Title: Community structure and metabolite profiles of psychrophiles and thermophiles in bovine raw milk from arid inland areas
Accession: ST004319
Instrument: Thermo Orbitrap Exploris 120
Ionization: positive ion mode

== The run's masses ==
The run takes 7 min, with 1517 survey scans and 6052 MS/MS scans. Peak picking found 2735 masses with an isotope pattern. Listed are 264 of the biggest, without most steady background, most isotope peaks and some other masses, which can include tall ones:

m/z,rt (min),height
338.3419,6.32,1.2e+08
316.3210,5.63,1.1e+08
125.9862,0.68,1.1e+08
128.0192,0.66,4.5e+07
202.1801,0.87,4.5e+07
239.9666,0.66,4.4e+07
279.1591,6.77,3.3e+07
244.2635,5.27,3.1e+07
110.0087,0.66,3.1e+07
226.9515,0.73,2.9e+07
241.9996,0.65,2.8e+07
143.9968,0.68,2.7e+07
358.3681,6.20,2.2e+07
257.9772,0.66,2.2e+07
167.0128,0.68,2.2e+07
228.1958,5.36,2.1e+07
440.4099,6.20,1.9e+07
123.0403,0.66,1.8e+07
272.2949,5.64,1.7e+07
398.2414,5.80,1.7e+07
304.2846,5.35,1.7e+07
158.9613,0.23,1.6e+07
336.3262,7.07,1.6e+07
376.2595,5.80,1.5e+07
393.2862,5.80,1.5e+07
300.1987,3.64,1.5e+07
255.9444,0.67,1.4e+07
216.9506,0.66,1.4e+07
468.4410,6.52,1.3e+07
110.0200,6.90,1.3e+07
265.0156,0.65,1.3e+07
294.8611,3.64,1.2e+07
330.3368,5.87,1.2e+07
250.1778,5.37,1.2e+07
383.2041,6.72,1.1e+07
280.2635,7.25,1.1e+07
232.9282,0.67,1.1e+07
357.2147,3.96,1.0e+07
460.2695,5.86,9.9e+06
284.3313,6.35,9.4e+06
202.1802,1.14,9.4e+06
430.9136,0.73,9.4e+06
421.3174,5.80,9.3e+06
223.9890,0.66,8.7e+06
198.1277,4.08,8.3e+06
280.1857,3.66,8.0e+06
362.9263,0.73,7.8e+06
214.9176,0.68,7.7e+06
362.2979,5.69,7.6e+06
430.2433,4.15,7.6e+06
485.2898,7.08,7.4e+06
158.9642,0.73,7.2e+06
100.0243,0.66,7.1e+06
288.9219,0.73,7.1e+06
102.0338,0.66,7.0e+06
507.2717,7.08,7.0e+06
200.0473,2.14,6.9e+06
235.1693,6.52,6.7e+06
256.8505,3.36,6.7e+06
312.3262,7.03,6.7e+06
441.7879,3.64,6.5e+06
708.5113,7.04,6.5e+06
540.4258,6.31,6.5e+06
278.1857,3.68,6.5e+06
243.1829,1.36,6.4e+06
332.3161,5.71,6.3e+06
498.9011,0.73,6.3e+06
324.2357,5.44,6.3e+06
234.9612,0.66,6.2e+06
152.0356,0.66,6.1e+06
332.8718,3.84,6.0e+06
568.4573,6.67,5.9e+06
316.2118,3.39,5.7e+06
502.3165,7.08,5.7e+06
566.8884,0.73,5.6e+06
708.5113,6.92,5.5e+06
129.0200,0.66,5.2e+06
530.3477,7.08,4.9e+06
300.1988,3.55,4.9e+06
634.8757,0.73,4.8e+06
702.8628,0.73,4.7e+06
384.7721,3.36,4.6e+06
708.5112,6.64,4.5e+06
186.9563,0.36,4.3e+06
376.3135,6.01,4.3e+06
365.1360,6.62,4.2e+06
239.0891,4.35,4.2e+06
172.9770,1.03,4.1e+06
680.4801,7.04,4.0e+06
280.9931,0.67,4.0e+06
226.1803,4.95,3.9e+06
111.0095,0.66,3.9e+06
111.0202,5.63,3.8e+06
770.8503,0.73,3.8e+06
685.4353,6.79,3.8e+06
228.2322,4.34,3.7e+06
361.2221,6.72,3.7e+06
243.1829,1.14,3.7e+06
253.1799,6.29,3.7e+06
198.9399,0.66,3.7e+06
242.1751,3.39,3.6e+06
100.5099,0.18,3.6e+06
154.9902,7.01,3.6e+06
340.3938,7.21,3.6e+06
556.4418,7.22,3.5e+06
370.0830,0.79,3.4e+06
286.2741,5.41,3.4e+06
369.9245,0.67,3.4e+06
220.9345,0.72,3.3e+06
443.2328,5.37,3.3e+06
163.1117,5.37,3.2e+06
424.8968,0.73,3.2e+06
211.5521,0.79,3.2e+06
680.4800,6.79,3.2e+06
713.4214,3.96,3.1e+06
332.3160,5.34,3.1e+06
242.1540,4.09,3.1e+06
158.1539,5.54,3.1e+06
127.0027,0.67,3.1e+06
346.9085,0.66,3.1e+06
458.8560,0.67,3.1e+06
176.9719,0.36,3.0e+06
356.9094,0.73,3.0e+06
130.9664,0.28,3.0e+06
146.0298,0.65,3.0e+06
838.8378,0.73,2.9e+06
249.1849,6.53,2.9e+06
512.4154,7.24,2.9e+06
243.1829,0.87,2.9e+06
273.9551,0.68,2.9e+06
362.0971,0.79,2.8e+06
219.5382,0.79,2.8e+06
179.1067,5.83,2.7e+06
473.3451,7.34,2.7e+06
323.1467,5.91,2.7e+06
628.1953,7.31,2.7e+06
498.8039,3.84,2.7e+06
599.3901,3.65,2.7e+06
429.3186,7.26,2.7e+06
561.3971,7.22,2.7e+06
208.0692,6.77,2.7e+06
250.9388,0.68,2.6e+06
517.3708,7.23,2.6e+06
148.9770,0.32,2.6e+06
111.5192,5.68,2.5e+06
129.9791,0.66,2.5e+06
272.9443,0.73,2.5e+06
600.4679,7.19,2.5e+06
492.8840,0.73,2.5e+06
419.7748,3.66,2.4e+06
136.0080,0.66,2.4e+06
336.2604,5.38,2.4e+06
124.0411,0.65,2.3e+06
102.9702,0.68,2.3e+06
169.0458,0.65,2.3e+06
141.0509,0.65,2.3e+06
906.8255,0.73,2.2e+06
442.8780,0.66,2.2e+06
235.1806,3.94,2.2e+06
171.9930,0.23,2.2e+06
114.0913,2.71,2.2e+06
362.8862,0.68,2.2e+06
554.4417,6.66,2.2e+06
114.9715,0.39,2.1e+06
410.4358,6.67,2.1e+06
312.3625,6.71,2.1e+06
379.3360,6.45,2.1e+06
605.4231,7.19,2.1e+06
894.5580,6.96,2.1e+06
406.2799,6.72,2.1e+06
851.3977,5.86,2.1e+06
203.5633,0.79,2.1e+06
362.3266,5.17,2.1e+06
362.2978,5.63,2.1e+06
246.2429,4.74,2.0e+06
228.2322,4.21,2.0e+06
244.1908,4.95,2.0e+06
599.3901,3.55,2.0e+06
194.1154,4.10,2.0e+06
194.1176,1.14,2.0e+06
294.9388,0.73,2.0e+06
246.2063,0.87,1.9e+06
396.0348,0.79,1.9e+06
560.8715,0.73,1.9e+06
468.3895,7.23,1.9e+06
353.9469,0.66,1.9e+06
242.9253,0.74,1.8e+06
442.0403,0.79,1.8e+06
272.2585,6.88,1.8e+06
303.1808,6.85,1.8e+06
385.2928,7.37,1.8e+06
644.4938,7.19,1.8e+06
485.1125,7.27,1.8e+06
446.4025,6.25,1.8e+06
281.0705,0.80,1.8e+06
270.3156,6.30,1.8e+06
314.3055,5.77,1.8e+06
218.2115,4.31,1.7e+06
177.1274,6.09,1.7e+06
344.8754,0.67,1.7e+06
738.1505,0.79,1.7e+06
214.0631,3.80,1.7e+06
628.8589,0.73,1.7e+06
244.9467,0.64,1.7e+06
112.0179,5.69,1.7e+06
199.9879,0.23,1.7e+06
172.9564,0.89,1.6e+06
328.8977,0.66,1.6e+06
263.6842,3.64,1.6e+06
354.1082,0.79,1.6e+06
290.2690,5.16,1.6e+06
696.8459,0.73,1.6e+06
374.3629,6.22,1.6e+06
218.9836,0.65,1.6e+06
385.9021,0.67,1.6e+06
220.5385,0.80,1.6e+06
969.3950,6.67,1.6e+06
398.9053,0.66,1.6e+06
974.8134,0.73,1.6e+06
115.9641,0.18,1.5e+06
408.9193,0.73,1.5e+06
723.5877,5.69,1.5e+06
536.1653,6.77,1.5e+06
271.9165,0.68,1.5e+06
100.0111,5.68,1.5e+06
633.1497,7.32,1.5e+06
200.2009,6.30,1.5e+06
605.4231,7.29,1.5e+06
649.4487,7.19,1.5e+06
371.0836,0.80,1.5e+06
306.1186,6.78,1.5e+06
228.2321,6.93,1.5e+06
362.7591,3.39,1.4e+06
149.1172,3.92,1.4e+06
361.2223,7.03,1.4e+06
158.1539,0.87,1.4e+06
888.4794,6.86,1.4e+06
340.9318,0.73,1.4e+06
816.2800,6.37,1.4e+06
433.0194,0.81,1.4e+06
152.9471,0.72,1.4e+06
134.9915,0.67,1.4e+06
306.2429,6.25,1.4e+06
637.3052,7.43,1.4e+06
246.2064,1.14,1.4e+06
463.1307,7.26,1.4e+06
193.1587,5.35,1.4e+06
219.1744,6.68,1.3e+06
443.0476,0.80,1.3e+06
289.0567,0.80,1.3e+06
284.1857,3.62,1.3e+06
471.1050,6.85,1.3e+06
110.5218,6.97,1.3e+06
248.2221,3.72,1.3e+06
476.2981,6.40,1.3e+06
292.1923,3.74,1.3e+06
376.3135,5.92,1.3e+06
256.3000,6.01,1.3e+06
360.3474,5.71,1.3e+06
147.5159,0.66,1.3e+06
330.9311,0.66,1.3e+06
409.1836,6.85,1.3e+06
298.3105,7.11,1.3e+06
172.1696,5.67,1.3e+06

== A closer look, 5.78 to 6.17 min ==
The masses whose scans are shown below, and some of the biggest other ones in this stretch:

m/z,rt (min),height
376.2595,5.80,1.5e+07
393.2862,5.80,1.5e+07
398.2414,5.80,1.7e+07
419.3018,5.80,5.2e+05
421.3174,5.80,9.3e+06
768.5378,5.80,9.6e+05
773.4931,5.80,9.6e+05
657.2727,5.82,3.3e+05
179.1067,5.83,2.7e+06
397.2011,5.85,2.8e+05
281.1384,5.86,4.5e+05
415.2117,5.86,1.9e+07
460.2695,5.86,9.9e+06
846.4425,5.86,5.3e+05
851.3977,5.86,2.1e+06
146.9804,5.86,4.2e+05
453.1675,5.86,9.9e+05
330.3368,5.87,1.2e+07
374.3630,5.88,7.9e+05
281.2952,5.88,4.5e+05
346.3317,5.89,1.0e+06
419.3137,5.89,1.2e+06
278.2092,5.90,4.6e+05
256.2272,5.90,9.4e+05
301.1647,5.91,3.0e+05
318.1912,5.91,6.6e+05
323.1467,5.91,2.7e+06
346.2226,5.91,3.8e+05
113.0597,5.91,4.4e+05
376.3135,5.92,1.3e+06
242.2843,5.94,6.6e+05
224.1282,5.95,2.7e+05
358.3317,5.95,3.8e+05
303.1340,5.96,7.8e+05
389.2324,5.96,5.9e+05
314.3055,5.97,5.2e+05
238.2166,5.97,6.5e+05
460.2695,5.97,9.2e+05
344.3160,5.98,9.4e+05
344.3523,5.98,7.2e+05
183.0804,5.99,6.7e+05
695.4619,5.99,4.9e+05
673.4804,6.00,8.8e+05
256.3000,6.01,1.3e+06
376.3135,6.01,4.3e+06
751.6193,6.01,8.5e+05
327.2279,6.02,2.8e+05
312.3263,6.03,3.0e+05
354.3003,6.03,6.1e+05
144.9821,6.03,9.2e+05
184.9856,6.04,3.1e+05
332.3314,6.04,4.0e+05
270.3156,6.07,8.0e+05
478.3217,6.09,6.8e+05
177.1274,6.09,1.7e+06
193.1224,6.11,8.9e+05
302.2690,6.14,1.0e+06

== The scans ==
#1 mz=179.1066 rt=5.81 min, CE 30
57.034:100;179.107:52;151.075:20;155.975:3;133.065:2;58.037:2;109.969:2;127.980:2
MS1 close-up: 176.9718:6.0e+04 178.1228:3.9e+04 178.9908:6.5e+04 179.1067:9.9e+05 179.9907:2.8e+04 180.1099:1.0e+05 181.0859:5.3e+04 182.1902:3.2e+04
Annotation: C11H15O2+; most likely C11H14O2 as [M+H]+. No structure assigned.
Candidates for C11H14O2 [M+H]+, with the chance of each: 1-(4-ethoxyphenyl)propan-1-one, CCOc1ccc(C(=O)CC)cc1 (19%) | 5-phenylvaleric acid, O=C(O)CCCCc1ccccc1 (5%) | not listed (76%)
Peaks: 57.034 = C3H5O+ | 151.075 = C9H11O2+ loss of C2H4 | 179.107 = precursor

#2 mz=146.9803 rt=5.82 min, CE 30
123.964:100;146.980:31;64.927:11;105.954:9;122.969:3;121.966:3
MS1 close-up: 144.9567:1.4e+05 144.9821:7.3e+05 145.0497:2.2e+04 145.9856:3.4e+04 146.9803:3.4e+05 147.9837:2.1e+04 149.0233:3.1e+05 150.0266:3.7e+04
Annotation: Likely inorganic or metal-containing ion.

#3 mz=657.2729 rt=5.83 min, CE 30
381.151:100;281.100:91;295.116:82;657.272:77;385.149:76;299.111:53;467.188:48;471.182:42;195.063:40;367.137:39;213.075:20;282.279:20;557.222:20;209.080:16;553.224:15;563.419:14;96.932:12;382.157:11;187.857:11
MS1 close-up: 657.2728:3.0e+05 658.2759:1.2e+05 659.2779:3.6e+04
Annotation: C29H46NaO15+; most likely C29H46O15 as [M+Na]+. No structure assigned.
Candidates for C29H46O15 [M+Na]+, with the chance of each: COC(=O)CC(C)OC(=O)CC(C)OC(=O)CC(C)OC(=O)CC(C)OC(=O)CC(C)OC(=O)CC(C)OC(=O)CC(C)O (in silico) (18%) | not listed (82%)
Peaks: 195.063 = C8H12NaO4+ | 281.100 = C12H18NaO6+ | 295.116 = C13H20NaO6+ | 367.137 = C16H24NaO8+ | 381.151 = C17H26NaO8+ | 385.149 = C18H25O9+ | 467.188 = C21H32NaO10+ | 471.182 = C20H32NaO11+ | 657.272 = precursor

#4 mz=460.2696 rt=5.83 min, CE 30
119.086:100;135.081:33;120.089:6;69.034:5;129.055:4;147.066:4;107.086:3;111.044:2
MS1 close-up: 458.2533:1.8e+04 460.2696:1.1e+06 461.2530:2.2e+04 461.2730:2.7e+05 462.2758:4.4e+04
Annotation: Formula only (level 4): ion C26H38NO6+; adduct uncertain.
Peaks: 69.034 = C4H5O+ | 119.086 = C9H11+ | 135.081 = C9H11O+

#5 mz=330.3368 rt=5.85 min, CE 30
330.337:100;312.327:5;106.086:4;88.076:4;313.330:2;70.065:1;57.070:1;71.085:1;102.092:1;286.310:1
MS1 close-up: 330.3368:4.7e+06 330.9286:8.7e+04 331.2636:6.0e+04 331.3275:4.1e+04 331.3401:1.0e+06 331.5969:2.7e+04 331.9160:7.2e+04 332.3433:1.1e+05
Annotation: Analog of Lauryldiethanolamine (CCCCCCCCCCCCN(CCO)CCO); mass difference +56.0626, +C4H8. So [M+H]+ of C20H43NO2. Treat the relationship as a lead only.
Peaks: 57.070 = C4H9+ | 70.065 = C4H8N+ | 71.085 = C5H11+ | 88.076 = C4H10NO+ | 102.092 = C5H12NO+ | 106.086 = C4H12NO2+ | 286.310 = C18H40NO+ loss of C2H4O | 312.327 = C20H42NO+ loss of H2O | 330.337 = precursor

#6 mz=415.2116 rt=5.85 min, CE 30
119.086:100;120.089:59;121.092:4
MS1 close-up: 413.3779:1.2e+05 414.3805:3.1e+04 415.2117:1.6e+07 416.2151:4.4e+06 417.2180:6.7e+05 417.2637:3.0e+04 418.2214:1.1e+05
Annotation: Composition C24H31O6+; not identified further.
Candidates for C24H30O6 [M+H]+, with the chance of each: Austinoneol, C=C1C2(C)CC3=C(C)C4(C=CC(=O)OC4(C)C)CCC3(C)C1(C(=O)OC)C(=O)C2O (15%) | not listed (85%)
Peaks: 119.086 = C9H11+

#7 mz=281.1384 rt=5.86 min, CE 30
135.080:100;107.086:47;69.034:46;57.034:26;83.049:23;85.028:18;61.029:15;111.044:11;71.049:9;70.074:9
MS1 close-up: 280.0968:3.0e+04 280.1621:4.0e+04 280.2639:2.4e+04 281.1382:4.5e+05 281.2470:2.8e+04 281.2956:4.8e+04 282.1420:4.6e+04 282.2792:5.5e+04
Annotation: Composition C15H21O5+; not identified further.
Candidates for C15H22O6 [M+H-H2O]+, with the chance of each: Cc1ccc(C2OC(CO)C(O)C(C(O)CO)O2)cc1C (27%) | Cc1ccc(C2OCC(O)C(C(O)C(O)CO)O2)cc1C (9%) | Cc1ccc(C2OCC(O)C(C(O)C(O)CO)O2)c(C)c1 (7%) | not listed (57%)
Peaks: 57.034 = C3H5O+ | 61.029 = C2H5O2+ | 69.034 = C4H5O+ | 71.049 = C4H7O+ | 83.049 = C5H7O+ | 85.028 = C4H5O2+ | 107.086 = C8H11+ | 111.044 = C6H7O2+ | 135.080 = C9H11O+

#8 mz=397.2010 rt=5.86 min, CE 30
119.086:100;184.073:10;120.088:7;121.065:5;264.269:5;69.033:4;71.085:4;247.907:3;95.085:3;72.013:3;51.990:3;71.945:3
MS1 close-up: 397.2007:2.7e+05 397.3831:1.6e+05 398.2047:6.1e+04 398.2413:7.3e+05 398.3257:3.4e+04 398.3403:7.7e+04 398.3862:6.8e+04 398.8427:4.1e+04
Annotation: Composition C24H29O5+; not identified further.
Peaks: 119.086 = C9H11+ | 121.065 = C8H9O+

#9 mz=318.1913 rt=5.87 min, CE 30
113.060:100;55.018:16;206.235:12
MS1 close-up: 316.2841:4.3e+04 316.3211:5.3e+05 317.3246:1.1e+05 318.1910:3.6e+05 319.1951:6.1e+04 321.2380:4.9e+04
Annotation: Composition C15H28NO6+; not identified further.
Candidates for C15H24O6 [M+NH4]+, with the chance of each: 2-[2-(2-prop-2-enoyloxypropoxy)propoxy]propyl prop-2-enoate, C=CC(=O)OCC(C)OCC(C)OCC(C)OC(=O)C=C (26%) | C=CC(=O)OC(C)COCC(C)OCC(C)OC(=O)C=C (5%) | 3-[3-(3-prop-2-enoyloxypropoxy)propoxy]propyl prop-2-enoate, C=CC(=O)OCCCOCCCOCCCOC(=O)C=C (5%) | C=CC(=O)OCC(C)OC(C)COCC(C)OC(=O)C=C (4%) | C=CC(=O)OCC(C)OCC(C)OC(=CC)C(=O)OCC (4%) | not listed (56%)
Peaks: 55.018 = C3H3O+ | 113.060 = C6H9O2+

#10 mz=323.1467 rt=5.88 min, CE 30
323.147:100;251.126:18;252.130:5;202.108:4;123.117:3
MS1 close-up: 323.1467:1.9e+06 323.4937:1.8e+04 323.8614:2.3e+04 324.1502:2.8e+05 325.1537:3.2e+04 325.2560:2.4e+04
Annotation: C15H24NaO6+; most likely C15H24O6 as [M+Na]+. No structure assigned.

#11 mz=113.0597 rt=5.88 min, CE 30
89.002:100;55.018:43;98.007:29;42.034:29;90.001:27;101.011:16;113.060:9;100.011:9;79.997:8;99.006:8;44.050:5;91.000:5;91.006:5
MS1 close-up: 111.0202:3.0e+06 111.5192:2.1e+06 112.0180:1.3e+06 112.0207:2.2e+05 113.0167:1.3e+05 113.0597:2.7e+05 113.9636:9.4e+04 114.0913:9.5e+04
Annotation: Appears at about the same time as scan 9, which has this ion among its fragments, so it may be a piece broken off in the ion source. Going by this scan only: Ion formula probably C6H9O2+. Possibly formed in the source. Some main peaks are unassigned, so the spectrum may be mixed.

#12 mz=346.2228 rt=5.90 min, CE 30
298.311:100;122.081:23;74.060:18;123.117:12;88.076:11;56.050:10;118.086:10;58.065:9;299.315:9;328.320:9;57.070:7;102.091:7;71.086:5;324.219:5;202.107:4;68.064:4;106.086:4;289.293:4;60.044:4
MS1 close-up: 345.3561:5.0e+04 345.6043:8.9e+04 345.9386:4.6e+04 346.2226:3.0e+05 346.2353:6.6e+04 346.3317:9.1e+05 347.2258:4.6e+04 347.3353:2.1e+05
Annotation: Ion formula probably C17H32NO6+. The spectrum may be mixed.

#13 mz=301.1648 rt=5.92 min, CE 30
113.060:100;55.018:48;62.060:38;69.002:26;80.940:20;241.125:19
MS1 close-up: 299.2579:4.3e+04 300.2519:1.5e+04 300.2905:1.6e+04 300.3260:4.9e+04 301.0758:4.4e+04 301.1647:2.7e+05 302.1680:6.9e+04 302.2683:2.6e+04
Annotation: Appears at about the same time as scan 10, and together they fit one molecule, C15H24O6, as [M+Na]+ there and [M+H]+ here. So this ion is probably C15H25O6+.
Candidates for C15H24O6 [M+H]+, with the chance of each: 2-[2-(2-prop-2-enoyloxypropoxy)propoxy]propyl prop-2-enoate, C=CC(=O)OCC(C)OCC(C)OCC(C)OC(=O)C=C (46%) | not listed (54%)
Peaks: 55.018 = C3H3O+ | 113.060 = C6H9O2+

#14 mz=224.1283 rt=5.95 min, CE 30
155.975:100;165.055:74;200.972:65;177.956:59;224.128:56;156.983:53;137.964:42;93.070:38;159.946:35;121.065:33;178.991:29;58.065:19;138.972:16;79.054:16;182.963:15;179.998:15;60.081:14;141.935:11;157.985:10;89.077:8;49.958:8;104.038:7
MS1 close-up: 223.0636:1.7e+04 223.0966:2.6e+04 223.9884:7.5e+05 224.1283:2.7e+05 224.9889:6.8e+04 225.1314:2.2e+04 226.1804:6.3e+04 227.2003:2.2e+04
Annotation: Ion formula probably C12H18NO3+. Some main peaks are unassigned, so the spectrum may be mixed. The spectrum may be mixed.

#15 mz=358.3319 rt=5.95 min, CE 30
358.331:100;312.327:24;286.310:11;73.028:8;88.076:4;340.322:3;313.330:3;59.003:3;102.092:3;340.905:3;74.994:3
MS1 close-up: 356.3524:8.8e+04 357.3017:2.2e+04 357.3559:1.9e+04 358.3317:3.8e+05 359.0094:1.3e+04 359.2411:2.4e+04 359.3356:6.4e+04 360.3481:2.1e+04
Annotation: Composition C21H44NO3+; not identified further.

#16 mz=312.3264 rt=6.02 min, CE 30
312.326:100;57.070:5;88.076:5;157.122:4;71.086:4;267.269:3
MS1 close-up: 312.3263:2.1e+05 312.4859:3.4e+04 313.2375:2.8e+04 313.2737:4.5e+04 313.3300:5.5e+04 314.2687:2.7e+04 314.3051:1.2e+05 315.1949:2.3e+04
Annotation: Composition C20H42NO+; not identified further.
Candidates for C20H41NO [M+H]+, with the chance of each: 4-hexadecylmorpholine, CCCCCCCCCCCCCCCCN1CCOCC1 (44%) | Icosanamide, CCCCCCCCCCCCCCCCCCCC(N)=O (13%) | N-octadecylacetamide, CCCCCCCCCCCCCCCCCCNC(C)=O (5%) | not listed (38%)
Peaks: 57.070 = C4H9+ | 71.086 = C5H11+ | 88.076 = C4H10NO+ | 267.269 = C18H35O+ loss of C2H7N | 312.326 = precursor

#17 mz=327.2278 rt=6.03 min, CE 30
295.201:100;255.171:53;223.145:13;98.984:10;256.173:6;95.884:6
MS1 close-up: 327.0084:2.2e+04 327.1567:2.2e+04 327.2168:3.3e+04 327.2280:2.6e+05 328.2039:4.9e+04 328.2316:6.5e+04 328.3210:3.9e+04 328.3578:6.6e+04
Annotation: Ion formula probably C17H31N2O4+.
Peaks: 223.145 = C12H19N2O2+ | 255.171 = C13H23N2O3+ loss of C4H8O | 295.201 = C16H27N2O3+ loss of CH4O

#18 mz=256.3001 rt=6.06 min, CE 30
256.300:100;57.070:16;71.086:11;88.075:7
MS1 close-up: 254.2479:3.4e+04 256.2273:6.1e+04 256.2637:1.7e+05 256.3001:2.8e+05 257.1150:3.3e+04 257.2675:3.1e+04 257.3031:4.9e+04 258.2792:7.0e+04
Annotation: Composition C17H38N+; not identified further. Class: Organonitrogen compounds.
Candidates for C17H37N [M+H]+, with the chance of each: 14-methylhexadecan-1-amine, CCC(C)CCCCCCCCCCCCCN (25%) | heptadecan-1-amine, CCCCCCCCCCCCCCCCCN (6%) | not listed (69%)
Peaks: 57.070 = C4H9+ | 71.086 = C5H11+ | 256.300 = precursor

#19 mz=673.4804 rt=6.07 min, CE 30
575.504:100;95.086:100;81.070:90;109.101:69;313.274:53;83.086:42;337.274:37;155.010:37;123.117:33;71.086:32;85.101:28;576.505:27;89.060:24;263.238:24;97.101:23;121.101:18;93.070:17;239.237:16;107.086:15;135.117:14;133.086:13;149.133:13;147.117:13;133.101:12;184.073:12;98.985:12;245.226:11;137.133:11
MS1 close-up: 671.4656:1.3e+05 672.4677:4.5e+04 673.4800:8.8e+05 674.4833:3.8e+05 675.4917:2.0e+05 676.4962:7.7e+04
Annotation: C37H70O8P+; most likely C37H69O8P as [M+H]+. No structure assigned. Class: Glycerophospholipids.
Peaks: 71.086 = C5H11+ | 81.070 = C6H9+ | 83.086 = C6H11+ | 85.101 = C6H13+ | 93.070 = C7H9+ | 95.086 = C7H11+ | 97.101 = C7H13+ | 98.985 = H4O4P+ | 107.086 = C8H11+ | 109.101 = C8H13+ | 121.101 = C9H13+ | 123.117 = C9H15+ | 133.101 = C10H13+ | 135.117 = C10H15+ | 137.133 = C10H17+ | 147.117 = C11H15+ | 149.133 = C11H17+ | 155.010 = C3H8O5P+ | 239.237 = C16H31O+ | 245.226 = C18H29+ | 313.274 = C19H37O3+ | 337.274 = C21H37O3+ | 575.504 = C37H67O4+ loss of H3PO4

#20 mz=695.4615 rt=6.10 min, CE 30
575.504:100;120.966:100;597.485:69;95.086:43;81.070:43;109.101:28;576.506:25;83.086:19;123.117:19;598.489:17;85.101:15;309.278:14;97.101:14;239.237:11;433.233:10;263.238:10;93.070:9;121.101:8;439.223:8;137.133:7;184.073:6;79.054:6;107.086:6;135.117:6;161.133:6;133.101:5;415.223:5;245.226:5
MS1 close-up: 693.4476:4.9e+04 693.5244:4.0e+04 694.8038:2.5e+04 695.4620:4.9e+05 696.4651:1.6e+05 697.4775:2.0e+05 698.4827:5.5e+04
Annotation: Composition C37H69NaO8P+; not identified further. Class: Glycerophospholipids.
Peaks: 79.054 = C6H7+ | 81.070 = C6H9+ | 83.086 = C6H11+ | 85.101 = C6H13+ | 93.070 = C7H9+ | 95.086 = C7H11+ | 97.101 = C7H13+ | 107.086 = C8H11+ | 109.101 = C8H13+ | 121.101 = C9H13+ | 123.117 = C9H15+ | 133.101 = C10H13+ | 135.117 = C10H15+ | 137.133 = C10H17+ | 161.133 = C12H17+ | 239.237 = C16H31O+ | 245.226 = C18H29+ | 263.238 = C18H31O+ | 309.278 = C20H37O2+ | 433.233 = C19H39NaO7P+ | 439.223 = C21H37NaO6P+ | 597.485 = C37H66NaO4+ loss of H3PO4

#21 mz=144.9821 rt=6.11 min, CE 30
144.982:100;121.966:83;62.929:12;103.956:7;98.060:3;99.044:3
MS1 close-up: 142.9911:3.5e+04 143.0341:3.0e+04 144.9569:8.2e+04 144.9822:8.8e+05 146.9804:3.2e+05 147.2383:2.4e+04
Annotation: Likely inorganic or metal-containing ion.

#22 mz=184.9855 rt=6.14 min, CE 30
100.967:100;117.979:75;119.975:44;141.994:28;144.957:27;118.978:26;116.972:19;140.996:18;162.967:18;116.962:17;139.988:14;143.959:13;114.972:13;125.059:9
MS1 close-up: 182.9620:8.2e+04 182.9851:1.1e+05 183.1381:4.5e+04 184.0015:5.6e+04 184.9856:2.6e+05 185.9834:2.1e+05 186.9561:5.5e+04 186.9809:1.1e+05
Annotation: Likely inorganic or metal-containing ion.

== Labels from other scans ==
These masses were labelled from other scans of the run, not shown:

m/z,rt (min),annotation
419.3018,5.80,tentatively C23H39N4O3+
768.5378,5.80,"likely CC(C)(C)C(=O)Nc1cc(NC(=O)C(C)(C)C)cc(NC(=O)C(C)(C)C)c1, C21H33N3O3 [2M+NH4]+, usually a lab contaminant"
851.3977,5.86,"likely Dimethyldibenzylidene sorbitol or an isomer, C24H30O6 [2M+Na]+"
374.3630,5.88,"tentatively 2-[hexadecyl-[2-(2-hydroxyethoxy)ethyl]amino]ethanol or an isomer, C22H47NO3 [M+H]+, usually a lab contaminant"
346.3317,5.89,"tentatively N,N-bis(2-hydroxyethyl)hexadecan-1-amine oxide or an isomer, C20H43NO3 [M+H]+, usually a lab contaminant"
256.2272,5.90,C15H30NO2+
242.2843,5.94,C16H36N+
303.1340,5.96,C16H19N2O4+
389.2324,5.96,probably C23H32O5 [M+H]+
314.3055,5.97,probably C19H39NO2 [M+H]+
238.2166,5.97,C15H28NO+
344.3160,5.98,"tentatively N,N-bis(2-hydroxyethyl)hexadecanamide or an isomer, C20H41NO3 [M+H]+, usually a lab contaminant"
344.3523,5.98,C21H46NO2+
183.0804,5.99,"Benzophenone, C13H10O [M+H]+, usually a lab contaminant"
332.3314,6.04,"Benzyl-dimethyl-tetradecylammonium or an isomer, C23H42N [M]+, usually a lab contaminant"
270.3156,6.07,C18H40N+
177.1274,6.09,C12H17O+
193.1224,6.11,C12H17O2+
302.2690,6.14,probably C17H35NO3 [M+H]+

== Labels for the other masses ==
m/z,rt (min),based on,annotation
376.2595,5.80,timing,"probably [M+H]+ of the molecule that gives 768.5378 (C21H33N3O3), usually a lab contaminant"
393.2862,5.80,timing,"probably [M+NH4]+ of the molecule that gives 768.5378 (C21H33N3O3), usually a lab contaminant"
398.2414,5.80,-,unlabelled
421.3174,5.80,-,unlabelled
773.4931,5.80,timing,"probably [2M+Na]+ of the molecule that gives 768.5378 (C21H33N3O3), usually a lab contaminant"
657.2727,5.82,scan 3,probably C29H46O15 [M+Na]+
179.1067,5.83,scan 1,probably C11H14O2 [M+H]+
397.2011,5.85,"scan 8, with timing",probably [M+H-H2O]+ of the molecule that gives 851.3977 (likely Dimethyldibenzylidene sorbitol or an isomer)
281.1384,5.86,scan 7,C15H21O5+
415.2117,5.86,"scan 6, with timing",probably [M+H]+ of the molecule that gives 851.3977 (likely Dimethyldibenzylidene sorbitol or an isomer)
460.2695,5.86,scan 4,C26H38NO6+
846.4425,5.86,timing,probably [2M+NH4]+ of the molecule that gives 851.3977 (likely Dimethyldibenzylidene sorbitol or an isomer)
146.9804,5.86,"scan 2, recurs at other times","probably an inorganic or metal-containing ion (perhaps background, or a peak's tail)"
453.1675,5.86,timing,probably [M+K]+ of the molecule that gives 851.3977 (likely Dimethyldibenzylidene sorbitol or an isomer)
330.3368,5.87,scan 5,probably C20H43NO2 [M+H]+
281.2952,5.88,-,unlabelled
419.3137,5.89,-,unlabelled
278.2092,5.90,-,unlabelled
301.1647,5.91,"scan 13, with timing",probably [M+H]+ of the molecule that gives 323.1467 (C15H24O6)
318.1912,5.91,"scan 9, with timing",probably [M+NH4]+ of the molecule that gives 323.1467 (C15H24O6)
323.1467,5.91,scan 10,probably C15H24O6 [M+Na]+
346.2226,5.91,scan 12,tentatively C17H32NO6+ (the spectrum may be mixed)
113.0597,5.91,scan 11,tentatively C6H9O2+ (the spectrum may be mixed)
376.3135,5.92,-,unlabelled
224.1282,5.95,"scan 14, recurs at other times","tentatively C12H18NO3+ (the spectrum may be mixed) (perhaps background, or a peak's tail)"
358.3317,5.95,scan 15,probably C21H44NO3+
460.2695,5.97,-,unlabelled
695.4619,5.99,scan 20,C37H69NaO8P+
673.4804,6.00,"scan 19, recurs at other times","probably C37H69O8P [M+H]+ (perhaps background, or a peak's tail)"
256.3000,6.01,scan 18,C17H38N+
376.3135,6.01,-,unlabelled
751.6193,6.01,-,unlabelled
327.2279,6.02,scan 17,tentatively C17H31N2O4+
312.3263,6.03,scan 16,C20H42NO+
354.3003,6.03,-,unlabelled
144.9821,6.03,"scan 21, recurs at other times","probably an inorganic or metal-containing ion (perhaps background, or a peak's tail)"
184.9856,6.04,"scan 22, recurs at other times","probably an inorganic or metal-containing ion (perhaps background, or a peak's tail)"
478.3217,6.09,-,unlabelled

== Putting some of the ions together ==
- At 5.80 min, 4 masses probably come from one molecule, likely CC(C)(C)C(=O)Nc1cc(NC(=O)C(C)(C)C)cc(NC(=O)C(C)(C)C)c1 (C21H33N3O3), usually a lab contaminant: 768.5378 [2M+NH4]+, 376.2595 [M+H]+, 393.2862 [M+NH4]+ and 773.4931 [2M+Na]+.
- At 5.86 min, 5 masses probably come from one molecule, likely Dimethyldibenzylidene sorbitol or an isomer (C24H30O6): 851.3977 [2M+Na]+, 415.2117 [M+H]+, 453.1675 [M+K]+, 397.2011 [M+H-H2O]+ and 846.4425 [2M+NH4]+.
- At 5.91 min, 3 masses probably come from one molecule, C15H24O6: 323.1467 [M+Na]+, 301.1647 [M+H]+ and 318.1912 [M+NH4]+.